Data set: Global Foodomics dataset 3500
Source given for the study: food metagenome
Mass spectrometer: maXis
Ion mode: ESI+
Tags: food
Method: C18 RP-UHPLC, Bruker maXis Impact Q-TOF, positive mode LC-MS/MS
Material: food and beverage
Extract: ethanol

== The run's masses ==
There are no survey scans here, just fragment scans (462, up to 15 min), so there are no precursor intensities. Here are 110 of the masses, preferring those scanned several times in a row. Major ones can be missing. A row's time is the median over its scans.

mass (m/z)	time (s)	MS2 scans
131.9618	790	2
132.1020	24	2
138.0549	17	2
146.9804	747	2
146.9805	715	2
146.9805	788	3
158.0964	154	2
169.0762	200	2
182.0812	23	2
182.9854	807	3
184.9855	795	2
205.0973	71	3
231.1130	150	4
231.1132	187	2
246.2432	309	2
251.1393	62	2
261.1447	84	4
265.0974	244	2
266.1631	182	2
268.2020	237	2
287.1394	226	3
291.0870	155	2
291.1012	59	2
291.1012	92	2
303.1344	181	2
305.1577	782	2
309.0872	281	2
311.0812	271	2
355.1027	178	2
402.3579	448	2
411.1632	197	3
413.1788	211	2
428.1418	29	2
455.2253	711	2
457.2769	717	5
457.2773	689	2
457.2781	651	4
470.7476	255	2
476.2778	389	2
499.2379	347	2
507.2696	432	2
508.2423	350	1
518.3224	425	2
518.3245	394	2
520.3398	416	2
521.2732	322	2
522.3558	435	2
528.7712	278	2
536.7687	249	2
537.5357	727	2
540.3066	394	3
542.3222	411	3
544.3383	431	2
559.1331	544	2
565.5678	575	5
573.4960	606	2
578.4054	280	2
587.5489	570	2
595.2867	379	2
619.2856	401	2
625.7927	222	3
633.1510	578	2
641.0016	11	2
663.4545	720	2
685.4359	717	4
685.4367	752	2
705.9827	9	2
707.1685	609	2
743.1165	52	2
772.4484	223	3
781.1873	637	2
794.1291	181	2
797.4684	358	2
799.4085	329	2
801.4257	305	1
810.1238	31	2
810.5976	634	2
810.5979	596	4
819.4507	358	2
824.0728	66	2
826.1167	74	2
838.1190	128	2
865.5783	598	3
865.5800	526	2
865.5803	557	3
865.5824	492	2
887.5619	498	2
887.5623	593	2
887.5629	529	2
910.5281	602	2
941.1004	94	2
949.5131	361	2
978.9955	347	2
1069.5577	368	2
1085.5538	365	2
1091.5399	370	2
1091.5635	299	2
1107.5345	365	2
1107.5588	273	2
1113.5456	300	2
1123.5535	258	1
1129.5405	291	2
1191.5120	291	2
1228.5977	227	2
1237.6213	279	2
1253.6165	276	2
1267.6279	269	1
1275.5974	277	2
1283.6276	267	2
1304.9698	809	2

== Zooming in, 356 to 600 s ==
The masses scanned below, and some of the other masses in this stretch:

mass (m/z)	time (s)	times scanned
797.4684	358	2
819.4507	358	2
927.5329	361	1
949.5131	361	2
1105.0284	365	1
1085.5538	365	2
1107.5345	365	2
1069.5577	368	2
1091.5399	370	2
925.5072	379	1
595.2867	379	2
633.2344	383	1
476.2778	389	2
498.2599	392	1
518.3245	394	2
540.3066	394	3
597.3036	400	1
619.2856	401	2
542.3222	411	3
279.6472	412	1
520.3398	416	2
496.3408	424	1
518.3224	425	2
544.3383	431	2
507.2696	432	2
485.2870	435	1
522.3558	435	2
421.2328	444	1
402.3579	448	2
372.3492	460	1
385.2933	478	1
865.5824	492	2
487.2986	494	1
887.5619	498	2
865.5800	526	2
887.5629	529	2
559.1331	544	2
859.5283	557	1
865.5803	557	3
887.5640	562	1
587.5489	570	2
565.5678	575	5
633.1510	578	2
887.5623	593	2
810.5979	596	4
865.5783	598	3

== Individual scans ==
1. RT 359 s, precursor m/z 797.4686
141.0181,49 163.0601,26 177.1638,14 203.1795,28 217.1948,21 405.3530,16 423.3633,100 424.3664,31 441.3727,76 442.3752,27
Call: Tentatively Soyasaponin III, CC1(C)CC(O)C2(C)CCC3(C)C(=CCC4C5(C)CCC(OC6OC(C(=O)O)C(O)C(O)C6OC6OC(CO)C(O)C(O)C6O)C(C)(CO)C5CCC43C)C2C1 or a related isomer (C42H68O14, [M+H]+). Confidence 0.69. Class: Prenol lipids.
Fragment ions:
m/z 141.0181 C6H5O4+
m/z 163.0601 C6H11O5+
m/z 177.1638 C13H21+
m/z 203.1795 C15H23+
m/z 217.1948 C16H25+
m/z 405.3530 C30H45+
m/z 423.3633 C30H47O+
m/z 441.3727 C30H49O2+

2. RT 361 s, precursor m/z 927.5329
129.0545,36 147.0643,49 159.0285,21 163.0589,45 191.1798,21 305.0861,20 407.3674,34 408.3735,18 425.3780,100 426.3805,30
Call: Likely CC1OC(OC2C(OC3C(OC4CCC5(C)C(CCC6(C)C5CC=C5C7CC(C)(C)CC(O)C7(C)CCC56C)C4(C)C)OC(C(=O)O)C(O)C3O)OC(CO)C(O)C2O)C(O)C(O)C1O or a close isomer (C48H78O17, [M+H]+). Confidence 0.88. Class: Organooxygen compounds.
Possible structures for C48H78O17 [M+H]+ (probability):
0.25 CC1OC(OC2C(OC3C(OC4CCC5(C)C(CCC6(C)C5CC=C5C7CC(C)(C)CC(O)C7(C)CCC56C)C4(C)C)OC(C(=O)O)C(O)C3O)OC(CO)C(O)C2O)C(O)C(O)C1O
0.75 not listed
Fragment ions:
m/z 129.0545 C6H9O3+
m/z 159.0285 C6H7O5+
m/z 191.1798 C14H23+
m/z 305.0861 C12H17O9+
m/z 407.3674 C30H47+
m/z 425.3780 C30H49O+

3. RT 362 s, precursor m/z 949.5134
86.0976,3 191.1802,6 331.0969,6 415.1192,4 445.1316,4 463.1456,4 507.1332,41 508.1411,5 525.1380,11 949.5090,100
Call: Appears at about the same time as scan 2, and the two masses fit one molecule, C48H78O17, as [M+H]+ there and [M+Na]+ here. Tentatively CC1OC(OC2C(OC3C(OC4CCC5(C)C(CCC6(C)C5CC=C5C7CC(C)(C)CC(O)C7(C)CCC56C)C4(C)C)OC(C(=O)O)C(O)C3O)OC(CO)C(O)C2O)C(O)C(O)C1O or a related isomer (C48H78O17, [M+Na]+). Confidence 0.54. Class: Organooxygen compounds.
Fragment ions:
m/z 191.1802 C14H23+
m/z 331.0969 C21H15O4+
m/z 415.1192 C25H19O6+
m/z 445.1316 C17H26NaO12+
m/z 507.1332 C18H28NaO15+
m/z 508.1411 C18H29NaO15+•
m/z 949.5090 precursor

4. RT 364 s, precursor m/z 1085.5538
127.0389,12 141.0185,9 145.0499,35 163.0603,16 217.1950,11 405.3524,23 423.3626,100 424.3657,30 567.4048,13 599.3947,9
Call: Likely CC1=C(O)C(=O)CC(OC2CC(C)(C)CC3C4=CCC5C6(C)CCC(OC7OC(C(=O)O)C(O)C(O)C7OC7OC(CO)C(O)C(O)C7OC7OC(CO)C(O)C(O)C7O)C(C)(CO)C6CCC5(C)C4(C)CCC23C)O1 or a close isomer (C54H84O22, [M+H]+). Confidence 0.70. Class: Prenol lipids.
Fragment ions:
m/z 127.0389 C6H7O3+
m/z 141.0185 C6H5O4+
m/z 145.0499 C6H9O4+
m/z 163.0603 C6H11O5+
m/z 217.1950 C16H25+
m/z 405.3524 C30H45+
m/z 423.3626 C30H47O+
m/z 599.3947 C36H55O7+

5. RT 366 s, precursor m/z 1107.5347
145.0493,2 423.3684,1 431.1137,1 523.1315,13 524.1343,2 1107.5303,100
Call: Appears at about the same time as scan 4, and the two masses fit one molecule, C54H84O22, as [M+H]+ there and [M+Na]+ here. That would make the ion C54H84NaO22+.

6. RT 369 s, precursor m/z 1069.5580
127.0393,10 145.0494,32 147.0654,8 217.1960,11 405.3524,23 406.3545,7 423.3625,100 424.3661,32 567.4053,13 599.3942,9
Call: Likely Soyasaponin bg, CC1=C(O)C(=O)CC(OC2CC(C)(C)CC3C4=CCC5C6(C)CCC(OC7OC(C(=O)O)C(O)C(O)C7OC7OC(CO)C(O)C(O)C7OC7OC(C)C(O)C(O)C7O)C(C)(CO)C6CCC5(C)C4(C)CCC23C)O1 or a close isomer (C54H84O21, [M+H]+). Confidence 0.72.
Fragment ions:
m/z 127.0393 C6H7O3+
m/z 145.0494 C6H9O4+
m/z 147.0654 C6H11O4+
m/z 217.1960 C16H25+
m/z 405.3524 C30H45+
m/z 423.3625 C30H47O+
m/z 599.3942 C36H55O7+

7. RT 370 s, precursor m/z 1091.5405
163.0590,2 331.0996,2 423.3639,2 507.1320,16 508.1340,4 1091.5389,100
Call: Elutes with scan 6, and together they fit one molecule, C54H84O21, as [M+H]+ there and [M+Na]+ here. Tentatively Soyasaponin bg, CC1=C(O)C(=O)CC(OC2CC(C)(C)CC3C4=CCC5C6(C)CCC(OC7OC(C(=O)O)C(O)C(O)C7OC7OC(CO)C(O)C(O)C7OC7OC(C)C(O)C(O)C7O)C(C)(CO)C6CCC5(C)C4(C)CCC23C)O1 or a related isomer (C54H84O21, [M+Na]+). Confidence 0.68.
Possible structures for C54H84O21 [M+Na]+ (probability):
0.38 Soyasaponin bg, CC1=C(O)C(=O)CC(OC2CC(C)(C)CC3C4=CCC5C6(C)CCC(OC7OC(C(=O)O)C(O)C(O)C7OC7OC(CO)C(O)C(O)C7OC7OC(C)C(O)C(O)C7O)C(C)(CO)C6CCC5(C)C4(C)CCC23C)O1
0.62 not listed
Fragment ions:
m/z 331.0996 C12H20NaO9+
m/z 507.1320 C18H28NaO15+
m/z 1091.5389 precursor

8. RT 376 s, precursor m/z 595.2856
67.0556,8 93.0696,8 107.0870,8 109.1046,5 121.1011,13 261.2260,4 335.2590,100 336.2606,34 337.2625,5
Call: Tentatively the lipid LPI 18:3 (C27H47O12P, [M+H]+). Confidence 0.68.
Fragment ions:
m/z 93.0696 C7H9+
m/z 121.1011 C9H13+
m/z 335.2590 C21H35O3+

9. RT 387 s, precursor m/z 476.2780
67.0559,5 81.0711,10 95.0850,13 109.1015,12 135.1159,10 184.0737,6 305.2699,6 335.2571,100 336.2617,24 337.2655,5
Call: Composition C23H43NO7P+; not identified further.

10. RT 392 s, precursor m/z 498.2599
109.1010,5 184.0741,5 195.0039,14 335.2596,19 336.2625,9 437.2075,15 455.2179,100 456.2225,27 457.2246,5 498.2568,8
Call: Tentatively the lipid LPE 18:3 (C23H42NO7P, [M+Na]+). Confidence 0.63.
Fragment ions:
m/z 109.1010 C8H13+
m/z 195.0039 C3H9NaO6P+
m/z 437.2075 C21H35NaO6P+ (loss of C2H7NO)
m/z 455.2179 C21H37NaO7P+ (loss of C2H5N)
m/z 498.2568 precursor

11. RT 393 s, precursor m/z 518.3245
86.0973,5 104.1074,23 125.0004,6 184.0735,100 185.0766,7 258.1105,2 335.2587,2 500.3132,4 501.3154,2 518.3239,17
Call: Fragments are those of a lysophosphatidylcholine. Mass fits LPC 18:3, C26H48NO7P, as [M+H]+.
Fragment ions:
m/z 86.0973 C5H12N+
m/z 104.1074 C5H14NO+
m/z 125.0004 C2H6O4P+
m/z 184.0735 C5H15NO4P+
m/z 500.3132 C26H47NO6P+ (loss of H2O)
m/z 518.3239 precursor

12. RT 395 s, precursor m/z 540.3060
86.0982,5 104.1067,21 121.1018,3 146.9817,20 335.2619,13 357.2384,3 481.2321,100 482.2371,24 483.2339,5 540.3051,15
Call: Comes out with scan 11, and the two masses fit one molecule, C26H48NO7P, as [M+H]+ there and [M+Na]+ here. The ion is then C26H48NNaO7P+.
Fragment ions:
m/z 104.1067 C5H14NO+
m/z 146.9817 C2H5NaO4P+
m/z 335.2619 C24H33N+•
m/z 481.2321 C23H39NaO7P+ (loss of C3H9N)
m/z 540.3051 precursor

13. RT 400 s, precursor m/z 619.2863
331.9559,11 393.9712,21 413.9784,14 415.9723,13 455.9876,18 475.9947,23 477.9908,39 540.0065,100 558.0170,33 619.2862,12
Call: Composition C27H49NaO12P+; not identified further. A better scan would help confirm this. Some main peaks are unassigned, so the spectrum may be mixed.

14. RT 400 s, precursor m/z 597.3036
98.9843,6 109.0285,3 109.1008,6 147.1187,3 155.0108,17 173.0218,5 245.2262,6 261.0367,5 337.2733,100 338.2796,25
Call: Tentatively the lipid LPI 18:2 (C27H49O12P, [M+H]+). Confidence 0.67.
Fragment ions:
m/z 98.9843 H4O4P+
m/z 109.1008 C8H13+
m/z 155.0108 C3H8O5P+
m/z 173.0218 C3H10O6P+
m/z 245.2262 C18H29+
m/z 261.0367 C6H14O9P+
m/z 337.2733 C21H37O3+

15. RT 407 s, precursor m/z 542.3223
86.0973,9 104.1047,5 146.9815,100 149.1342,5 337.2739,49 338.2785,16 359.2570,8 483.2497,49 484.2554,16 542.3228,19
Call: Ion C26H50NNaO7P+, likely [M+Na]+ of C26H50NO7P; structure open. Confidence 1.00. Class: Glycerophospholipids.
Fragment ions:
m/z 86.0973 C5H12N+
m/z 146.9815 C2H5NaO4P+
m/z 337.2739 C21H37O3+
m/z 359.2570 C21H36NaO3+
m/z 483.2497 C23H41NaO7P+ (loss of C3H9N)
m/z 542.3228 precursor

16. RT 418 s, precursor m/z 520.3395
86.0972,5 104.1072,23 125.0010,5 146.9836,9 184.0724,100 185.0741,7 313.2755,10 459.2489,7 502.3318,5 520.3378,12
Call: Elutes with scan 15, and the two masses fit one molecule, C26H50NO7P, as [M+Na]+ there and [M+H]+ here. Tentatively the lipid LPC 18:2 (C26H50NO7P, [M+H]+). Confidence 0.54.
Fragment ions:
m/z 86.0972 C5H12N+
m/z 104.1072 C5H14NO+
m/z 146.9836 C4H4O4P+
m/z 520.3378 precursor

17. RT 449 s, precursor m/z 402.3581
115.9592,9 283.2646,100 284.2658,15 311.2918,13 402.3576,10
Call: Composition C23H48NO4+; not identified further.

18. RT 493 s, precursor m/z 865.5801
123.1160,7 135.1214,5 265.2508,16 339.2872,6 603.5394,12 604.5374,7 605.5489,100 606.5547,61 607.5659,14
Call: Composition C45H86O13P+; not identified further. This ion alone may not settle the call.

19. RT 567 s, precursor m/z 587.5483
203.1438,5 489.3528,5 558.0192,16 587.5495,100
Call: Composition C36H72N2NaO2+; not identified further. This ion alone may not settle the call.

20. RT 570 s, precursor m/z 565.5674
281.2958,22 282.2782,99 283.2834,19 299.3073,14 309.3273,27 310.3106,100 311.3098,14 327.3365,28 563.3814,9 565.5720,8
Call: Tentatively N-[2-(hexadecanoylamino)ethyl]octadecanamide, CCCCCCCCCCCCCCCCCC(=O)NCCNC(=O)CCCCCCCCCCCCCCC or a related isomer (C36H72N2O2, [M+H]+). Confidence 0.52. Class: Fatty Acyls.
Possible structures for C36H72N2O2 [M+H]+ (probability):
0.43 N-[2-(hexadecanoylamino)ethyl]octadecanamide, CCCCCCCCCCCCCCCCCC(=O)NCCNC(=O)CCCCCCCCCCCCCCC
0.57 not listed
Fragment ions:
m/z 281.2958 C18H37N2+
m/z 309.3273 C20H41N2+
m/z 310.3106 C20H40NO+
m/z 327.3365 C20H43N2O+
m/z 565.5720 precursor

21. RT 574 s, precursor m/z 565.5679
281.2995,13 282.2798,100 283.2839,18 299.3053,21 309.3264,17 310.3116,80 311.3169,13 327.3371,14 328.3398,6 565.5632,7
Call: Tentatively N-[2-(hexadecanoylamino)ethyl]octadecanamide, CCCCCCCCCCCCCCCCCC(=O)NCCNC(=O)CCCCCCCCCCCCCCC or a related isomer (C36H72N2O2, [M+H]+). Confidence 0.52. Class: Fatty Acyls.
Possible structures for C36H72N2O2 [M+H]+ (probability):
0.43 N-[2-(hexadecanoylamino)ethyl]octadecanamide, CCCCCCCCCCCCCCCCCC(=O)NCCNC(=O)CCCCCCCCCCCCCCC
0.57 not listed
Fragment ions:
m/z 282.2798 C18H36NO+
m/z 299.3053 C18H39N2O+
m/z 309.3264 C20H41N2+
m/z 310.3116 C20H40NO+
m/z 327.3371 C20H43N2O+
m/z 565.5632 precursor

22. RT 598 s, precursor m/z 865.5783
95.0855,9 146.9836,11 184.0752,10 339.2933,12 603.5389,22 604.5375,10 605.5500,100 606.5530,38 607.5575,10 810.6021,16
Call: Ion C45H86O13P+, likely [M+H]+ of C45H85O13P; structure open.

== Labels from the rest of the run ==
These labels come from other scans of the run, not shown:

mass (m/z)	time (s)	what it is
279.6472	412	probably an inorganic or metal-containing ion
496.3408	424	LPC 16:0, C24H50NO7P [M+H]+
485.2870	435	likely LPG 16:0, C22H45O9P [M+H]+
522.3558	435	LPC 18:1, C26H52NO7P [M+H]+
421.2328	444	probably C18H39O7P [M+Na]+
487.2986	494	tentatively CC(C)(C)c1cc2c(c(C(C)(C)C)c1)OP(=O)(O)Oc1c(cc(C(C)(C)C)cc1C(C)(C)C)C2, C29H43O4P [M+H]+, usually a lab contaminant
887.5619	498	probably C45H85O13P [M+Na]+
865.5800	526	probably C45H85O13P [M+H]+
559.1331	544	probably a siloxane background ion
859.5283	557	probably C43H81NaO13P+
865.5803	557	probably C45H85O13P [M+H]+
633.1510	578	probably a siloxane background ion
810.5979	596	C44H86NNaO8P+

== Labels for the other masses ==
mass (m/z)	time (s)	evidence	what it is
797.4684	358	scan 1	tentatively Soyasaponin III or an isomer, C42H68O14 [M+H]+
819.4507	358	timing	probably [M+Na]+ of the molecule that gives 797.4684 (tentatively Soyasaponin III or an isomer)
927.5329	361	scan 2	likely CC1OC(OC2C(OC3C(OC4CCC5(C)C(CCC6(C)C5CC=C5C7CC(C)(C)CC(O)C7(C)CCC56C)C4(C)C)OC(C(=O)O)C(O)C3O)OC(CO)C(O)C2O)C(O)C(O)C1O or an isomer, C48H78O17 [M+H]+
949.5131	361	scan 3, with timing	probably [M+Na]+ of the molecule that gives 927.5329 (C48H78O17)
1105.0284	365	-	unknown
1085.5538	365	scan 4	likely CC1=C(O)C(=O)CC(OC2CC(C)(C)CC3C4=CCC5C6(C)CCC(OC7OC(C(=O)O)C(O)C(O)C7OC7OC(CO)C(O)C(O)C7OC7OC(CO)C(O)C(O)C7O)C(C)(CO)C6CCC5(C)C4(C)CCC23C)O1 or an isomer, C54H84O22 [M+H]+
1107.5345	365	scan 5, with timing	probably [M+Na]+ of the molecule that gives 1085.5538 (C54H84O22)
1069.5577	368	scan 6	likely Soyasaponin bg or an isomer, C54H84O21 [M+H]+
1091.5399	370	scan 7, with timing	probably [M+Na]+ of the molecule that gives 1069.5577 (likely Soyasaponin bg or an isomer)
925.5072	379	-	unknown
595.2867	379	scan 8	tentatively LPI 18:3, C27H47O12P [M+H]+
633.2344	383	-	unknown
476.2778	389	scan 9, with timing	probably [M+H]+ of the molecule that gives 498.2599 (tentatively LPE 18:3)
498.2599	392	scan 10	tentatively LPE 18:3, C23H42NO7P [M+Na]+
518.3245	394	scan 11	LPC 18:3, C26H48NO7P [M+H]+
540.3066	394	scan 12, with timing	probably [M+Na]+ of the molecule that gives 518.3245 (LPC 18:3)
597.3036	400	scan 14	tentatively LPI 18:2, C27H49O12P [M+H]+
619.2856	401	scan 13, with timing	probably [M+Na]+ of the molecule that gives 597.3036 (tentatively LPI 18:2)
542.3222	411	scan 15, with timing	probably [M+Na]+ of the molecule that gives 520.3398 (tentatively LPC 18:2)
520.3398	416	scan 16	tentatively LPC 18:2, C26H50NO7P [M+H]+
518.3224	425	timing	probably [M+Na]+ of the molecule that gives 496.3408 (LPC 16:0)
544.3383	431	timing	probably [M+Na]+ of the molecule that gives 522.3558 (LPC 18:1)
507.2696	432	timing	probably [M+Na]+ of the molecule that gives 485.2870 (likely LPG 16:0)
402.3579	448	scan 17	probably C23H48NO4+
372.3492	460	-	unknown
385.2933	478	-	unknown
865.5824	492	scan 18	probably C45H86O13P+
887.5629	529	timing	probably [M+Na]+ of the molecule that gives 865.5800 (C45H85O13P)
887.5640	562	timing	probably [M+Na]+ of the molecule that gives 865.5803 (C45H85O13P)
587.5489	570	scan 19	probably C36H72N2NaO2+
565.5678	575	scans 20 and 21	tentatively N-[2-(hexadecanoylamino)ethyl]octadecanamide or an isomer, C36H72N2O2 [M+H]+, usually a lab contaminant
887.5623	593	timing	probably [M+Na]+ of the molecule that gives 865.5783 (C45H85O13P)
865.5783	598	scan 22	probably C45H85O13P [M+H]+

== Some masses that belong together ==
- At 358 s, 2 masses probably come from one molecule, tentatively Soyasaponin III or an isomer (C42H68O14): 797.4684 [M+H]+ and 819.4507 [M+Na]+.
- At 361 s, 2 masses probably come from one molecule, likely CC1OC(OC2C(OC3C(OC4CCC5(C)C(CCC6(C)C5CC=C5C7CC(C)(C)CC(O)C7(C)CCC56C)C4(C)C)OC(C(=O)O)C(O)C3O)OC(CO)C(O)C2O)C(O)C(O)C1O or an isomer (C48H78O17): 927.5329 [M+H]+ and 949.5131 [M+Na]+.
- At 365 s, 2 masses probably come from one molecule, likely CC1=C(O)C(=O)CC(OC2CC(C)(C)CC3C4=CCC5C6(C)CCC(OC7OC(C(=O)O)C(O)C(O)C7OC7OC(CO)C(O)C(O)C7OC7OC(CO)C(O)C(O)C7O)C(C)(CO)C6CCC5(C)C4(C)CCC23C)O1 or an isomer (C54H84O22): 1085.5538 [M+H]+ and 1107.5345 [M+Na]+.
- At 368 s, 2 masses probably come from one molecule, likely Soyasaponin bg or an isomer (C54H84O21): 1069.5577 [M+H]+ and 1091.5399 [M+Na]+.
- At 392 s, 2 masses probably come from one molecule, tentatively LPE 18:3 (C23H42NO7P): 498.2599 [M+Na]+ and 476.2778 [M+H]+.
- At 394 s, 2 masses probably come from one molecule, LPC 18:3 (C26H48NO7P): 518.3245 [M+H]+ and 540.3066 [M+Na]+.
- At 400 s, 2 masses probably come from one molecule, tentatively LPI 18:2 (C27H49O12P): 597.3036 [M+H]+ and 619.2856 [M+Na]+.
- At 416 s, 2 masses probably come from one molecule, tentatively LPC 18:2 (C26H50NO7P): 520.3398 [M+H]+ and 542.3222 [M+Na]+.
- At 424 s, 2 masses probably come from one molecule, LPC 16:0 (C24H50NO7P): 496.3408 [M+H]+ and 518.3224 [M+Na]+.
- At 435 s, 2 masses probably come from one molecule, likely LPG 16:0 (C22H45O9P): 485.2870 [M+H]+ and 507.2696 [M+Na]+.
- At 435 s, 2 masses probably come from one molecule, LPC 18:1 (C26H52NO7P): 522.3558 [M+H]+ and 544.3383 [M+Na]+.
- At 526 s, 2 masses probably come from one molecule, C45H85O13P: 865.5800 [M+H]+ and 887.5629 [M+Na]+.
- At 557 s, 2 masses probably come from one molecule, C45H85O13P: 865.5803 [M+H]+ and 887.5640 [M+Na]+.
- At 598 s, 2 masses probably come from one molecule, C45H85O13P: 865.5783 [M+H]+ and 887.5623 [M+Na]+.